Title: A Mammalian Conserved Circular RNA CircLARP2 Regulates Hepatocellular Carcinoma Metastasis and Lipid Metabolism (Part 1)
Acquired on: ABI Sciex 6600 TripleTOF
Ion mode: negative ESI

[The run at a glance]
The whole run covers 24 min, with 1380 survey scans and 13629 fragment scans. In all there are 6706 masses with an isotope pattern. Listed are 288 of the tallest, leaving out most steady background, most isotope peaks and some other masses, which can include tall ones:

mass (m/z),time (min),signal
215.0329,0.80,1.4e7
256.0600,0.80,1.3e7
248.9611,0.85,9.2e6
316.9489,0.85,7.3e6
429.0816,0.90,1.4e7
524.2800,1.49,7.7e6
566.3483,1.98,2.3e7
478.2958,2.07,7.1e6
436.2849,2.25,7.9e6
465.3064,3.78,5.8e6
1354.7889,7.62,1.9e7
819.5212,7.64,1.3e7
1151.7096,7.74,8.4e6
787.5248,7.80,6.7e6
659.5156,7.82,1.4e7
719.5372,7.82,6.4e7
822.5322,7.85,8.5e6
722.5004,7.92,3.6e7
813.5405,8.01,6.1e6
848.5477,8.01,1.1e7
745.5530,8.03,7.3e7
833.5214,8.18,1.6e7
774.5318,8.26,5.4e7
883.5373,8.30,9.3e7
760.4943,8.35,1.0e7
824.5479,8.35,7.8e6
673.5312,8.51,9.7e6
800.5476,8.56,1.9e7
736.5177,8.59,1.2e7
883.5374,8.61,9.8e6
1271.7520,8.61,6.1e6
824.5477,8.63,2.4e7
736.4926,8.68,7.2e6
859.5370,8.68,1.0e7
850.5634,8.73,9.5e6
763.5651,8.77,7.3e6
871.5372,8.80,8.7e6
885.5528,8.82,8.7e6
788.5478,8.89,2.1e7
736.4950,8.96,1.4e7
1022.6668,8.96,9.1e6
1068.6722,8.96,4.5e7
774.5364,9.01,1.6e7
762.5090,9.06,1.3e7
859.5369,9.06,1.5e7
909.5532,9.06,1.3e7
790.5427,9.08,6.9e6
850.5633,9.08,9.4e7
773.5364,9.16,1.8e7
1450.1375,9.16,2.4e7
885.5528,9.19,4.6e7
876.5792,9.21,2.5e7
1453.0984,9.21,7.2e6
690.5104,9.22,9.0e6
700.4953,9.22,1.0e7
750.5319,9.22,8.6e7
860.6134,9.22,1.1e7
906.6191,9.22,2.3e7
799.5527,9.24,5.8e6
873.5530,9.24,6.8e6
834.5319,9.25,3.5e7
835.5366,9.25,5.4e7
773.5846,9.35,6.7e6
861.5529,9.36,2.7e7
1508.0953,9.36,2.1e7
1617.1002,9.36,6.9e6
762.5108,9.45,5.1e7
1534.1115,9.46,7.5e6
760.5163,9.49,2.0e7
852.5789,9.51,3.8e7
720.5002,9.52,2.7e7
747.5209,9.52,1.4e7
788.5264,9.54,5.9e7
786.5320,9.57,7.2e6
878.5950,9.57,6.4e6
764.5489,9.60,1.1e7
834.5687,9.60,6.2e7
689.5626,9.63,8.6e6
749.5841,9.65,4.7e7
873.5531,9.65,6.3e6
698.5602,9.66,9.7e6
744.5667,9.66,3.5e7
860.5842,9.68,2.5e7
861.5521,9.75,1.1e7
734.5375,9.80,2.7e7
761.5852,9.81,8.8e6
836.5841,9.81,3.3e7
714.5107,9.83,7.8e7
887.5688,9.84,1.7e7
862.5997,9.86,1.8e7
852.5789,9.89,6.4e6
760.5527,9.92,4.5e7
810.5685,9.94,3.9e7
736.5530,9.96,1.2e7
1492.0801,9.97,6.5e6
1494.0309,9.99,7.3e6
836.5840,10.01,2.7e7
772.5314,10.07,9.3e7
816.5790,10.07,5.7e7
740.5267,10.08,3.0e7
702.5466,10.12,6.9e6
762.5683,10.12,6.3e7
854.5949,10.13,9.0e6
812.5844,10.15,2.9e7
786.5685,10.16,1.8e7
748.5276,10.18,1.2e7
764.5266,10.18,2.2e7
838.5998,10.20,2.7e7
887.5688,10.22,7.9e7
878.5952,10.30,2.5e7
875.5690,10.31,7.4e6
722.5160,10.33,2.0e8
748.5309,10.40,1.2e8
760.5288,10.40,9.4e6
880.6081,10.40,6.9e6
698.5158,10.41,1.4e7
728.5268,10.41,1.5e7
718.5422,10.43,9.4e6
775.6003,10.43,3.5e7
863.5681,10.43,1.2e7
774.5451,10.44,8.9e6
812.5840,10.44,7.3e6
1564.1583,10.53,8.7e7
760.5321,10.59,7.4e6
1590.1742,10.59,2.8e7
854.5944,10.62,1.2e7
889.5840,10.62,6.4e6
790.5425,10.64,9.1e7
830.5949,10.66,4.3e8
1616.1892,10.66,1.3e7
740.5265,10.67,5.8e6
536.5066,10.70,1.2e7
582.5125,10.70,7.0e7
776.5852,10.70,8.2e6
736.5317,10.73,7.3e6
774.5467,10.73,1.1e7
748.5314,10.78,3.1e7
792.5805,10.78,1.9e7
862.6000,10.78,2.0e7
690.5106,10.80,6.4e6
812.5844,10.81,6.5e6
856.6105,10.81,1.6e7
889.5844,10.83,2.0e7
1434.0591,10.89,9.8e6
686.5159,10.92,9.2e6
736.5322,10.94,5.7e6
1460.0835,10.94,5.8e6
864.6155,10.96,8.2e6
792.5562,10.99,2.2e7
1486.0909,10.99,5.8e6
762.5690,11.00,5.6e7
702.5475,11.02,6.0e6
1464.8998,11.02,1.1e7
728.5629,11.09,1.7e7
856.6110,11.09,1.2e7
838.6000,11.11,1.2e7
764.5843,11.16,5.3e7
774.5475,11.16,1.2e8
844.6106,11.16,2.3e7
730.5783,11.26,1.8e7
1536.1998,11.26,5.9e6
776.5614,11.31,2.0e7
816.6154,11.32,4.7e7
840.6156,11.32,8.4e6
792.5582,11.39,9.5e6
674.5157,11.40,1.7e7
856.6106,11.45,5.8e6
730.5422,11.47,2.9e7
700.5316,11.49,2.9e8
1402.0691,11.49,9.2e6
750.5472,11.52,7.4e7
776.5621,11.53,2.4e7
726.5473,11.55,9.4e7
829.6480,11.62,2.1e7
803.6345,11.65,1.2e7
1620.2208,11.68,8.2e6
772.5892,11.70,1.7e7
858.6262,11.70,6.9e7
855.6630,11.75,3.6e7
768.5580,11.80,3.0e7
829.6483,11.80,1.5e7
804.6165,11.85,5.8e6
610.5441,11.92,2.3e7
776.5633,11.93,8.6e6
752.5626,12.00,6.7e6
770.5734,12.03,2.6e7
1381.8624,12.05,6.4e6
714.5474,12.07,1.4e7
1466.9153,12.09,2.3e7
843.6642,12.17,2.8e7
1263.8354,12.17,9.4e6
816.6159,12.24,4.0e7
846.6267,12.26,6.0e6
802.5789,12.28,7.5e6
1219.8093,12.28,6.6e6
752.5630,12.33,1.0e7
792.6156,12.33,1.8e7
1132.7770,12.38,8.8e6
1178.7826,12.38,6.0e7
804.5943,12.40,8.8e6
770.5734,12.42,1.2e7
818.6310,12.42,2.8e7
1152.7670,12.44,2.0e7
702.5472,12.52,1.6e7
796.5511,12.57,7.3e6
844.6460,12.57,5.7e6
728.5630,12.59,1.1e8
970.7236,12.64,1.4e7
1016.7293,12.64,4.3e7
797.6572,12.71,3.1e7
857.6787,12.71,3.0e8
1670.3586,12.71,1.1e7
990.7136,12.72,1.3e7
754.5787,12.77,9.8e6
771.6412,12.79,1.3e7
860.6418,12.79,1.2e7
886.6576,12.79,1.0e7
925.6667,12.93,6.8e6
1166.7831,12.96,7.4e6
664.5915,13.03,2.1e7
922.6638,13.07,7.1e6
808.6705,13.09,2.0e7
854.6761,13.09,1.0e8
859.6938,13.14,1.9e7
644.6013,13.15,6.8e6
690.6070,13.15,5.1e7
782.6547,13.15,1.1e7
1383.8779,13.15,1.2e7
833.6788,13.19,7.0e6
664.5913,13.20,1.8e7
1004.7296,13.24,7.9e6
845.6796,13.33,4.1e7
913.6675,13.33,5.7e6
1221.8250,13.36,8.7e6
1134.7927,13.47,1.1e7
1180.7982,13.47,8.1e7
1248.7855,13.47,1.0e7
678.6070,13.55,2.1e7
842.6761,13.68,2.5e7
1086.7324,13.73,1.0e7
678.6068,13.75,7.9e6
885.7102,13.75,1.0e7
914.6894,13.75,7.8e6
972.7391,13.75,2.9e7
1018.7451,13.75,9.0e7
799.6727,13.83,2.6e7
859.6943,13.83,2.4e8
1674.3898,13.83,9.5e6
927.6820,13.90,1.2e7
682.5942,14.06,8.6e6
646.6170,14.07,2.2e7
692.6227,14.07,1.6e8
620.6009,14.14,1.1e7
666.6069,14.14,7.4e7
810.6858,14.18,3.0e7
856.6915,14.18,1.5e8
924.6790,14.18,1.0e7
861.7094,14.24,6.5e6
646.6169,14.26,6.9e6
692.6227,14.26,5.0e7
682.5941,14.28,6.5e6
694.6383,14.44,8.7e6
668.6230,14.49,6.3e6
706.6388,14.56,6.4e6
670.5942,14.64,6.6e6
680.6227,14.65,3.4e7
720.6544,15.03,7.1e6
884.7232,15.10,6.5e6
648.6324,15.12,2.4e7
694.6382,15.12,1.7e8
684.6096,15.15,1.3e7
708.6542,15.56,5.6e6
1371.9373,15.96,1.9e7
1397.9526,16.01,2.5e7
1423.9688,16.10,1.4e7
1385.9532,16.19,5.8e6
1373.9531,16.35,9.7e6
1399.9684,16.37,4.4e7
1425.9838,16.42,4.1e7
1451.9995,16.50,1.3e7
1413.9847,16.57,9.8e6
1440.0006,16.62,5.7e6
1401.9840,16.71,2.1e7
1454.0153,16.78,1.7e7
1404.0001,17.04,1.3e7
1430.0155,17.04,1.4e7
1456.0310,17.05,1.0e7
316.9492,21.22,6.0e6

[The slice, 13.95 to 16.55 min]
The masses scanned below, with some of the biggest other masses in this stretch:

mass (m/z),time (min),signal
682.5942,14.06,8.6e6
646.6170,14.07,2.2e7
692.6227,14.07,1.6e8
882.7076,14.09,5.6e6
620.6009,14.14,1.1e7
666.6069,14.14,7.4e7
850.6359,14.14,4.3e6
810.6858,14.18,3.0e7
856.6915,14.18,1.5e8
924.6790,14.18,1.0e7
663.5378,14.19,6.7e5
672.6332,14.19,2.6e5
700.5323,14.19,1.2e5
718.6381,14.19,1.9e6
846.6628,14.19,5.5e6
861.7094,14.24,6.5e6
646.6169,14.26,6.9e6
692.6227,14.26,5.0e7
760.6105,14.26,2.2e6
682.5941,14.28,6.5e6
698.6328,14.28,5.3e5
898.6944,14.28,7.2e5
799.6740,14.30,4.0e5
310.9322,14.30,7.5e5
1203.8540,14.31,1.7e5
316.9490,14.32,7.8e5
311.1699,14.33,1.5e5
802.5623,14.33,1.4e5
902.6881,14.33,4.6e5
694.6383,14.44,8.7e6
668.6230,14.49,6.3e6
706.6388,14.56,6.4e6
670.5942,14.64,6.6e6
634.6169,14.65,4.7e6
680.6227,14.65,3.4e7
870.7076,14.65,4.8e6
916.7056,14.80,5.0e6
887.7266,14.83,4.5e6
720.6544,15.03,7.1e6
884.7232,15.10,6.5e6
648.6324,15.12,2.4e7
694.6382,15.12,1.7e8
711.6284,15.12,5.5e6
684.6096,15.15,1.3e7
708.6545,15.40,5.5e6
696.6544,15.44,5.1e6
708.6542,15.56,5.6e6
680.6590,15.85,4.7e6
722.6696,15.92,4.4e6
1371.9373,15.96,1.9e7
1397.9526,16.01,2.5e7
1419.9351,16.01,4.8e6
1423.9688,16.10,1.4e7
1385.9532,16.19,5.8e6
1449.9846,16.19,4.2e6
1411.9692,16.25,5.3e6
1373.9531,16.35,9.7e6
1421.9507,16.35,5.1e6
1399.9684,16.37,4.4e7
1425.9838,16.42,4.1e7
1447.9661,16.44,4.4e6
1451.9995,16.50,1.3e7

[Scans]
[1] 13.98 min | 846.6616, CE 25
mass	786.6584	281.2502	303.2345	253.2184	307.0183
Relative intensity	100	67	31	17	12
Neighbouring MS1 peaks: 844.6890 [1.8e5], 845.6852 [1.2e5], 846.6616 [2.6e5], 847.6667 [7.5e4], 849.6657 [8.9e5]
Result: Best ion formula, uncertain: C47H93NO9P-.
Annotated peaks: 253.2184 C16H29O2- | 281.2502 C18H33O2- | 303.2345 C20H31O2-

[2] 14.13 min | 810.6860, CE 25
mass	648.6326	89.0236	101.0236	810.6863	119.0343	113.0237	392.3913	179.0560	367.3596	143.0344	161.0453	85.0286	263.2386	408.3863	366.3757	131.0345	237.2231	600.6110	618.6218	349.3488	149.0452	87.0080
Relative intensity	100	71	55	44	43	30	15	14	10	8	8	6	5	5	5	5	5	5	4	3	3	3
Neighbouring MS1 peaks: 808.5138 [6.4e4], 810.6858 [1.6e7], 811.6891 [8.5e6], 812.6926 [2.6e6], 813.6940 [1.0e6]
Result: Lipid HexCer 42:1;O2 (C48H93NO8, [M-H]-); chains and positions are not fixed.

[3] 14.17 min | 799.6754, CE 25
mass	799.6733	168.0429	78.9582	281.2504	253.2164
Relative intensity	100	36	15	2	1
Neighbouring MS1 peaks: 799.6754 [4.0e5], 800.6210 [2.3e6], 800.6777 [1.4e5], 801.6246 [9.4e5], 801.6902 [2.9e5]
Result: Ion C46H92N2O6P-, likely [M-H]- of C46H93N2O6P; structure open.
Annotated peaks: 168.0429 C4H11NO4P- | 281.2504 C18H33O2- | 799.6733 precursor

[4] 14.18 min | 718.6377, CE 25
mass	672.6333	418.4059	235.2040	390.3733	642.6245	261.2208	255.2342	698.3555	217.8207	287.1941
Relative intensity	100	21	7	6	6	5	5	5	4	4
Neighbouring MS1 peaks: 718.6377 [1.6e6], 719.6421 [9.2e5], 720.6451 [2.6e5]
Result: Composition C45H84NO5-; not identified further.
Annotated peaks: 255.2342 C16H31O2- | 418.4059 C28H52NO- | 672.6333 C44H82NO3- (loss of CH2O2)

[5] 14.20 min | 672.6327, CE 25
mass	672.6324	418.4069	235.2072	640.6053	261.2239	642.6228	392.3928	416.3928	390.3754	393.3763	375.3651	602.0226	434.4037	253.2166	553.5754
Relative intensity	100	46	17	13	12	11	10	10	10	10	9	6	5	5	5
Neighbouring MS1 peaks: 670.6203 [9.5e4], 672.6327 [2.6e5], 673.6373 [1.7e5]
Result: Elutes with scan 4, which has this ion among its fragments, so it may be a piece broken off in the ion source. Going by this scan only: Composition C44H82NO3-; not identified further.
Annotated peaks: 235.2072 C16H27O- | 261.2239 C18H29O- | 375.3651 C26H47O- | 390.3754 C26H48NO- | 393.3763 C26H49O2- | 418.4069 C28H52NO- | 640.6053 C43H78NO2- (loss of CH4O) | 642.6228 C43H80NO2- (loss of CH2O) | 672.6324 precursor

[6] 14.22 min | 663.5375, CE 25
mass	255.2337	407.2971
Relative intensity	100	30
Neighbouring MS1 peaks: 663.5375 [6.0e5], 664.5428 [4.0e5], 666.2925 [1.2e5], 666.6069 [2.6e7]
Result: Composition C44H71O4-; not identified further.
Annotated peaks: 255.2337 C16H31O2- | 407.2971 C28H39O2-

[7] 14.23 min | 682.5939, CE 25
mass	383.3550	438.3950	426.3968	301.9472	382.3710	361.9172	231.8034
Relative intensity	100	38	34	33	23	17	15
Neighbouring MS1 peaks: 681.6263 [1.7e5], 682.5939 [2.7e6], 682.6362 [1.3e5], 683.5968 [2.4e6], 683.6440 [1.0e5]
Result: Tentatively the lipid Cer 42:2;O2 (C42H81NO3, [M+Cl]-). This ion alone may not settle the call.
Annotated peaks: 382.3710 C24H48NO2- | 383.3550 C24H47O3- | 426.3968 C26H52NO3-

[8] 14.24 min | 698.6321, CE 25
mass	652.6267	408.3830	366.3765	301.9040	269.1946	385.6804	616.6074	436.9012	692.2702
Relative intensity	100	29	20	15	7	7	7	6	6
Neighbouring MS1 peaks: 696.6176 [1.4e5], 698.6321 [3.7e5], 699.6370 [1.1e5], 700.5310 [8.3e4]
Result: Composition C42H84NO6-; not identified further. A better scan would help confirm this.
Annotated peaks: 366.3765 C24H48NO- | 616.6074 C41H78NO2- | 652.6267 C41H82NO4- (loss of CH2O2)

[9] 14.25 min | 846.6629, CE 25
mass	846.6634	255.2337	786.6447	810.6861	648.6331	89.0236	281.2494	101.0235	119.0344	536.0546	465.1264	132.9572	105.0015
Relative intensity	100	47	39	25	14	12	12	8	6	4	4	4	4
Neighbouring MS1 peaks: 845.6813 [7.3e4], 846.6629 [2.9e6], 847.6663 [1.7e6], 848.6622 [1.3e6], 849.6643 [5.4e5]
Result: Appears at about the same time as scan 2, and the two masses fit one molecule, C48H93NO8, as [M-H]- there and [M+Cl]- here. Probably HexCer 42:1;O2, C48H93NO8, as [M+Cl]-. This ion alone may not settle the call.
Annotated peaks: 255.2337 C16H31O2- | 281.2494 C18H33O2- | 648.6331 C42H82NO3- (loss of C6H11ClO5) | 810.6861 C48H92NO8- (loss of HCl) | 846.6634 precursor

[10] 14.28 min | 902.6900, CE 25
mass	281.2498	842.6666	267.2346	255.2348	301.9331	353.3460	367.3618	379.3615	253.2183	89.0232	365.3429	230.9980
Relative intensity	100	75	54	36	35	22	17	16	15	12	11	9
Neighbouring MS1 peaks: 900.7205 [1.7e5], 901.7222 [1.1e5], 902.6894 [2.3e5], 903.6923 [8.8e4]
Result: [M+HCOO]- of PC 16:0_25:1, C49H96NO8P (rule-based lipid annotation).
Annotated peaks: 253.2183 C16H29O2- | 267.2346 C17H31O2- | 281.2498 C18H33O2- | 365.3429 C24H45O2- | 842.6666 C48H93NO8P- (loss of C2H4O2)

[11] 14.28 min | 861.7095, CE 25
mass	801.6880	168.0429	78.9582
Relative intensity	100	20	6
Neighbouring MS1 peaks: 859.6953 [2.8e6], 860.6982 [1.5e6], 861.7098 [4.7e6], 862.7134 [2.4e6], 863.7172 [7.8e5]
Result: Lipid SM 42:0;O2 (C47H97N2O6P, [M+HCOO]-); chains and positions are not fixed.
Annotated peaks: 168.0429 C4H11NO4P- | 801.6880 C46H94N2O6P- (loss of C2H4O2)

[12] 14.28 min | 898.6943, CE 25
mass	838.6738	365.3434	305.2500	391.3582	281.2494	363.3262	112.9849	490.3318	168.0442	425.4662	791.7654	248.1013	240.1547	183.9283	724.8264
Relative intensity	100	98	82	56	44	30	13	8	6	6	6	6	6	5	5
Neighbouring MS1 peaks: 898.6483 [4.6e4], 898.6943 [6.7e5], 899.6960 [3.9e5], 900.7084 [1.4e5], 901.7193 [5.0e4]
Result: Tentatively the lipid PC O-42:3 (C50H96NO7P, [M+HCOO]-).
Annotated peaks: 168.0442 C4H11NO4P- | 281.2494 C18H33O2- | 305.2500 C20H33O2- | 365.3434 C24H45O2- | 391.3582 C26H47O2- | 490.3318 C25H49NO6P- | 838.6738 C49H93NO7P- (loss of C2H4O2)

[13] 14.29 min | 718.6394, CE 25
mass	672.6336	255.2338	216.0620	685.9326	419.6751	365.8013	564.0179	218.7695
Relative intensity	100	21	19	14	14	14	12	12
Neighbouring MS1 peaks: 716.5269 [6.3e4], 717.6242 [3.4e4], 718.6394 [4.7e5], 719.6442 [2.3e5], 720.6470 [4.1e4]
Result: Best ion formula, uncertain: C45H84NO5-. A better scan would help confirm this.
Annotated peaks: 255.2338 C16H31O2- | 672.6336 C44H82NO3- (loss of CH2O2)

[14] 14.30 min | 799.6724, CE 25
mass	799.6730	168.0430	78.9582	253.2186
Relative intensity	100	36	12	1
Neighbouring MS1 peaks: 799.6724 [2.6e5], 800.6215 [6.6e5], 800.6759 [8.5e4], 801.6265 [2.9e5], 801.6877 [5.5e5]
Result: Ion C46H92N2O6P-, likely [M-H]- of C46H93N2O6P; structure open.
Annotated peaks: 168.0430 C4H11NO4P- | 253.2186 C16H29O2- | 799.6730 precursor

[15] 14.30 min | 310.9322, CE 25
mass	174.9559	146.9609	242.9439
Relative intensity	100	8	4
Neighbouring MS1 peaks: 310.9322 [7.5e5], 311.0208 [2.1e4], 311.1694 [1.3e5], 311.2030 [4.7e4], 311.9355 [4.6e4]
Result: Reads as inorganic or metal-containing ion.

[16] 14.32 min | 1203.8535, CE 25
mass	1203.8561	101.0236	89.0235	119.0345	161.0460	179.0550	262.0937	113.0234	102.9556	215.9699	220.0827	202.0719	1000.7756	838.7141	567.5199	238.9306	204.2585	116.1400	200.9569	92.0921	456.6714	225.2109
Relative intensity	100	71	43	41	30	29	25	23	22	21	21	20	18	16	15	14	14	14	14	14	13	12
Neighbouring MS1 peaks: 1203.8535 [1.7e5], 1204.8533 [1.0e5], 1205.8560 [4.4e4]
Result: Best ion formula, uncertain: C64H119N2O18-. This ion alone may not settle the call.

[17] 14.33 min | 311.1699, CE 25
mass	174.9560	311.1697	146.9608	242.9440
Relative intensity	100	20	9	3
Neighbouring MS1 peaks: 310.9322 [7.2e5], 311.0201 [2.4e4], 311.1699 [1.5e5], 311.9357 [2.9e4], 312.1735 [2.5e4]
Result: Best ion formula, uncertain: C17H27O3S-. The call may need more than this one scan. Much of the strong signal is not assigned to this ion. The spectrum may be mixed.

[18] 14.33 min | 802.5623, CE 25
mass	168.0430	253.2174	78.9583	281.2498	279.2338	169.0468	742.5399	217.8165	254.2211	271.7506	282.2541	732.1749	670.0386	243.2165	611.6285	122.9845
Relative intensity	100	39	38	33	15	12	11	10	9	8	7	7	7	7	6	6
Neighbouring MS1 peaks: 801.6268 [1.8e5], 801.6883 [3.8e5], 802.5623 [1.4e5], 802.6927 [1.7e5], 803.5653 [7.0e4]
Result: Ion C43H81NO10P-, likely [M+HCOO]- of C42H80NO8P; structure open.
Annotated peaks: 78.9583 O3P- | 168.0430 C4H11NO4P- | 253.2174 C16H29O2- | 279.2338 C18H31O2- | 281.2498 C18H33O2- | 742.5399 C41H77NO8P- (loss of C2H4O2)

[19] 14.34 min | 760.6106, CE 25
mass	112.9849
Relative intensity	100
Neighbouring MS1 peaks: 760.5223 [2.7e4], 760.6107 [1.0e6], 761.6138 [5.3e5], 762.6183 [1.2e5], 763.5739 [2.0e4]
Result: Appears at about the same time as scan 7, and together they fit one molecule, C42H81NO3, as [M+Cl]- there and [M+CF3COO]- here. The ion is then C44H81F3NO5-.

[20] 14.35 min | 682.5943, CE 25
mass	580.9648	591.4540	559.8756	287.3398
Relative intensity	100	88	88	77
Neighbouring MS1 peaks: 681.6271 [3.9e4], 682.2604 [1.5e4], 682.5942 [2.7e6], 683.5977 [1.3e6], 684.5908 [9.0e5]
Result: Best ion formula, uncertain: C42H81ClNO3-. This ion alone may not settle the call. Much of the strong signal is not assigned to this ion.

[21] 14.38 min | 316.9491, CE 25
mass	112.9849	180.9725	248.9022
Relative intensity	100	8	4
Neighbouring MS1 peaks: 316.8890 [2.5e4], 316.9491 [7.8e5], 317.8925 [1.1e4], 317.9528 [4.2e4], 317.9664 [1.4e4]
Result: Reads as inorganic or metal-containing ion.

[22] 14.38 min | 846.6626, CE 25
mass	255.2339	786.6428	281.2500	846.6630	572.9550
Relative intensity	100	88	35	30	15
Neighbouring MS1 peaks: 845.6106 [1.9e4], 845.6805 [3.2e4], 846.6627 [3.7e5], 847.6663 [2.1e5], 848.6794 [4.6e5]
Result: This mass peaks at the same time as that of scan 2, and together they fit one molecule, C48H93NO8, as [M-H]- there and [M+Cl]- here. From this scan alone: Ion C47H93NO9P-, likely [M+HCOO]- of C46H92NO7P; structure open.
Annotated peaks: 255.2339 C16H31O2- | 281.2500 C18H33O2- | 786.6428 C45H89NO7P- (loss of C2H4O2) | 846.6630 precursor

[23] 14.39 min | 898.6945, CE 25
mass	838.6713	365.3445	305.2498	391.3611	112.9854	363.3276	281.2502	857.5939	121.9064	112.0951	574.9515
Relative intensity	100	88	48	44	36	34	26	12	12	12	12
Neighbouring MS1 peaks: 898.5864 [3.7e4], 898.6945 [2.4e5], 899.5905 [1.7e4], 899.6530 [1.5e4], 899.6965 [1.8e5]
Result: Tentatively the lipid PC O-42:3 (C50H96NO7P, [M+HCOO]-).
Annotated peaks: 281.2502 C18H33O2- | 305.2498 C20H33O2- | 363.3276 C24H43O2- | 365.3445 C24H45O2- | 838.6713 C49H93NO7P- (loss of C2H4O2)

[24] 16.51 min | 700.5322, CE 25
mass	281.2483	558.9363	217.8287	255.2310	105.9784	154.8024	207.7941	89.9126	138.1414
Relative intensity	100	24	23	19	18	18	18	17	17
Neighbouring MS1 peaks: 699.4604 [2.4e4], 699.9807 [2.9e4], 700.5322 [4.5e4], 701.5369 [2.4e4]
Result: Best ion formula, uncertain: C39H75NO7P-. A better scan would help confirm this.

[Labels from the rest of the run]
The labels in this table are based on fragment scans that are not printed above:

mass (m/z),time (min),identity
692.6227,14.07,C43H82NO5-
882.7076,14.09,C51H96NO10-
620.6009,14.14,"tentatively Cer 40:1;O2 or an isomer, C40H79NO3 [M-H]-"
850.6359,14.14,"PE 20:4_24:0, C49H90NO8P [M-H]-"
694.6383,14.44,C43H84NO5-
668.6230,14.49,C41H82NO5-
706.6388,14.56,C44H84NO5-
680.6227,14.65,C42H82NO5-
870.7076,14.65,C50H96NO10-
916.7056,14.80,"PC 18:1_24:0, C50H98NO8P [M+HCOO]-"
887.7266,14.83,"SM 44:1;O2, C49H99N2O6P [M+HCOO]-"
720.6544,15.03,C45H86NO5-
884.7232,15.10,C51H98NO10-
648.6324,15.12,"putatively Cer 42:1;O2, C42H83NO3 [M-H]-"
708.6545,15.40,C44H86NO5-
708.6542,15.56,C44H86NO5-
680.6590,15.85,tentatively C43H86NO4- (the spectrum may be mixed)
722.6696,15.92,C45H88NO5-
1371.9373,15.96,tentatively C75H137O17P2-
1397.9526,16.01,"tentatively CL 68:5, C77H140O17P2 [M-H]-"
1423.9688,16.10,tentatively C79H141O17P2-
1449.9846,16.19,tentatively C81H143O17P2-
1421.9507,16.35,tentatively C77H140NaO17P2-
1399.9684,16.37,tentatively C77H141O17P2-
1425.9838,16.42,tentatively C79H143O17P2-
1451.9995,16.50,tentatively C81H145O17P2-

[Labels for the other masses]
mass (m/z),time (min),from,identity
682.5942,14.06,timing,probably [M+Cl]- of the molecule that gives 692.6227 (C42H81NO3)
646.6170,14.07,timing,probably [M-H]- of the molecule that gives 692.6227 (C42H81NO3)
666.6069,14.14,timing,probably [M+HCOO]- of the molecule that gives 620.6009 (tentatively Cer 40:1;O2 or an isomer)
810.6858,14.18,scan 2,"likely HexCer 42:1;O2, C48H93NO8 [M-H]-"
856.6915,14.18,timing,probably [M+HCOO]- of the molecule that gives 810.6858 (likely HexCer 42:1;O2)
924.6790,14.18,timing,probably [M+CF3COO]- of the molecule that gives 810.6858 (likely HexCer 42:1;O2)
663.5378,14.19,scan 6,C44H71O4-
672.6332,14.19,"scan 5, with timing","C44H82NO3-, probably an in-source fragment of the molecule that gives 718.6381 (C45H84NO5-)"
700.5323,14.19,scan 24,tentatively C39H75NO7P-
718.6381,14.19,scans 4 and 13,C45H84NO5-
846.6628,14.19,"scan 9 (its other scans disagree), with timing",probably [M+Cl]- of the molecule that gives 810.6858 (likely HexCer 42:1;O2)
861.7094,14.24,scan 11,"SM 42:0;O2, C47H97N2O6P [M+HCOO]-"
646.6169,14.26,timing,probably [M-H]- of the molecule that gives 682.5941 (tentatively Cer 42:2;O2)
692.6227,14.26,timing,probably [M+HCOO]- of the molecule that gives 682.5941 (tentatively Cer 42:2;O2)
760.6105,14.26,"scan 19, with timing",probably [M+CF3COO]- of the molecule that gives 682.5941 (tentatively Cer 42:2;O2)
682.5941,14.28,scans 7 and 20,"tentatively Cer 42:2;O2, C42H81NO3 [M+Cl]-"
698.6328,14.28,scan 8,probably C42H84NO6-
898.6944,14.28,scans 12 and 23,"tentatively PC O-42:3, C50H96NO7P [M+HCOO]-"
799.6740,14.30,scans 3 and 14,probably C46H93N2O6P [M-H]-
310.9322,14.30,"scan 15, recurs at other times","probably an inorganic or metal-containing ion (perhaps background, or a peak's tail)"
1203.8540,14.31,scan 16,tentatively C64H119N2O18-
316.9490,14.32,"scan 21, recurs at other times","probably an inorganic or metal-containing ion (perhaps background, or a peak's tail)"
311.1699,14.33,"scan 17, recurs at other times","tentatively C17H27O3S- (the spectrum may be mixed) (perhaps background, or a peak's tail)"
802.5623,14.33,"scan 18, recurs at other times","probably C42H80NO8P [M+HCOO]- (perhaps background, or a peak's tail)"
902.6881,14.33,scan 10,"PC 16:0_25:1, C49H96NO8P [M+HCOO]-"
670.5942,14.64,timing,probably [M+Cl]- of the molecule that gives 680.6227 (C41H81NO3)
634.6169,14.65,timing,probably [M-H]- of the molecule that gives 680.6227 (C41H81NO3)
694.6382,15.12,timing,probably [M+HCOO]- of the molecule that gives 648.6324 (putatively Cer 42:1;O2)
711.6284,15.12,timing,probably [M+NO3]- of the molecule that gives 648.6324 (putatively Cer 42:1;O2)
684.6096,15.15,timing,probably [M+Cl]- of the molecule that gives 648.6324 (putatively Cer 42:1;O2)
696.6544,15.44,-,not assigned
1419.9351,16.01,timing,probably [M+Na-2H]- of the molecule that gives 1397.9526 (tentatively CL 68:5)
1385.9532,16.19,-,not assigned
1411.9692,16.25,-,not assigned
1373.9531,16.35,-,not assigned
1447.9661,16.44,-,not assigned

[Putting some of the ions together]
- At 14.07 min, 3 masses probably come from one molecule, C42H81NO3: 692.6227 [M+HCOO]-, 646.6170 [M-H]- and 682.5942 [M+Cl]-.
- At 14.14 min, 2 masses probably come from one molecule, tentatively Cer 40:1;O2 or an isomer (C40H79NO3): 620.6009 [M-H]- and 666.6069 [M+HCOO]-.
- At 14.18 min, 4 masses probably come from one molecule, likely HexCer 42:1;O2 (C48H93NO8): 810.6858 [M-H]-, 856.6915 [M+HCOO]-, 846.6628 [M+Cl]- and 924.6790 [M+CF3COO]-.
- At 14.28 min, 4 masses probably come from one molecule, tentatively Cer 42:2;O2 (C42H81NO3): 682.5941 [M+Cl]-, 646.6169 [M-H]-, 692.6227 [M+HCOO]- and 760.6105 [M+CF3COO]-.
- At 14.65 min, 3 masses probably come from one molecule, C41H81NO3: 680.6227 [M+HCOO]-, 634.6169 [M-H]- and 670.5942 [M+Cl]-.
- At 15.12 min, 4 masses probably come from one molecule, putatively Cer 42:1;O2 (C42H83NO3): 648.6324 [M-H]-, 694.6382 [M+HCOO]-, 684.6096 [M+Cl]- and 711.6284 [M+NO3]-.
- At 16.01 min, 2 masses probably come from one molecule, tentatively CL 68:5 (C77H140O17P2): 1397.9526 [M-H]- and 1419.9351 [M+Na-2H]-.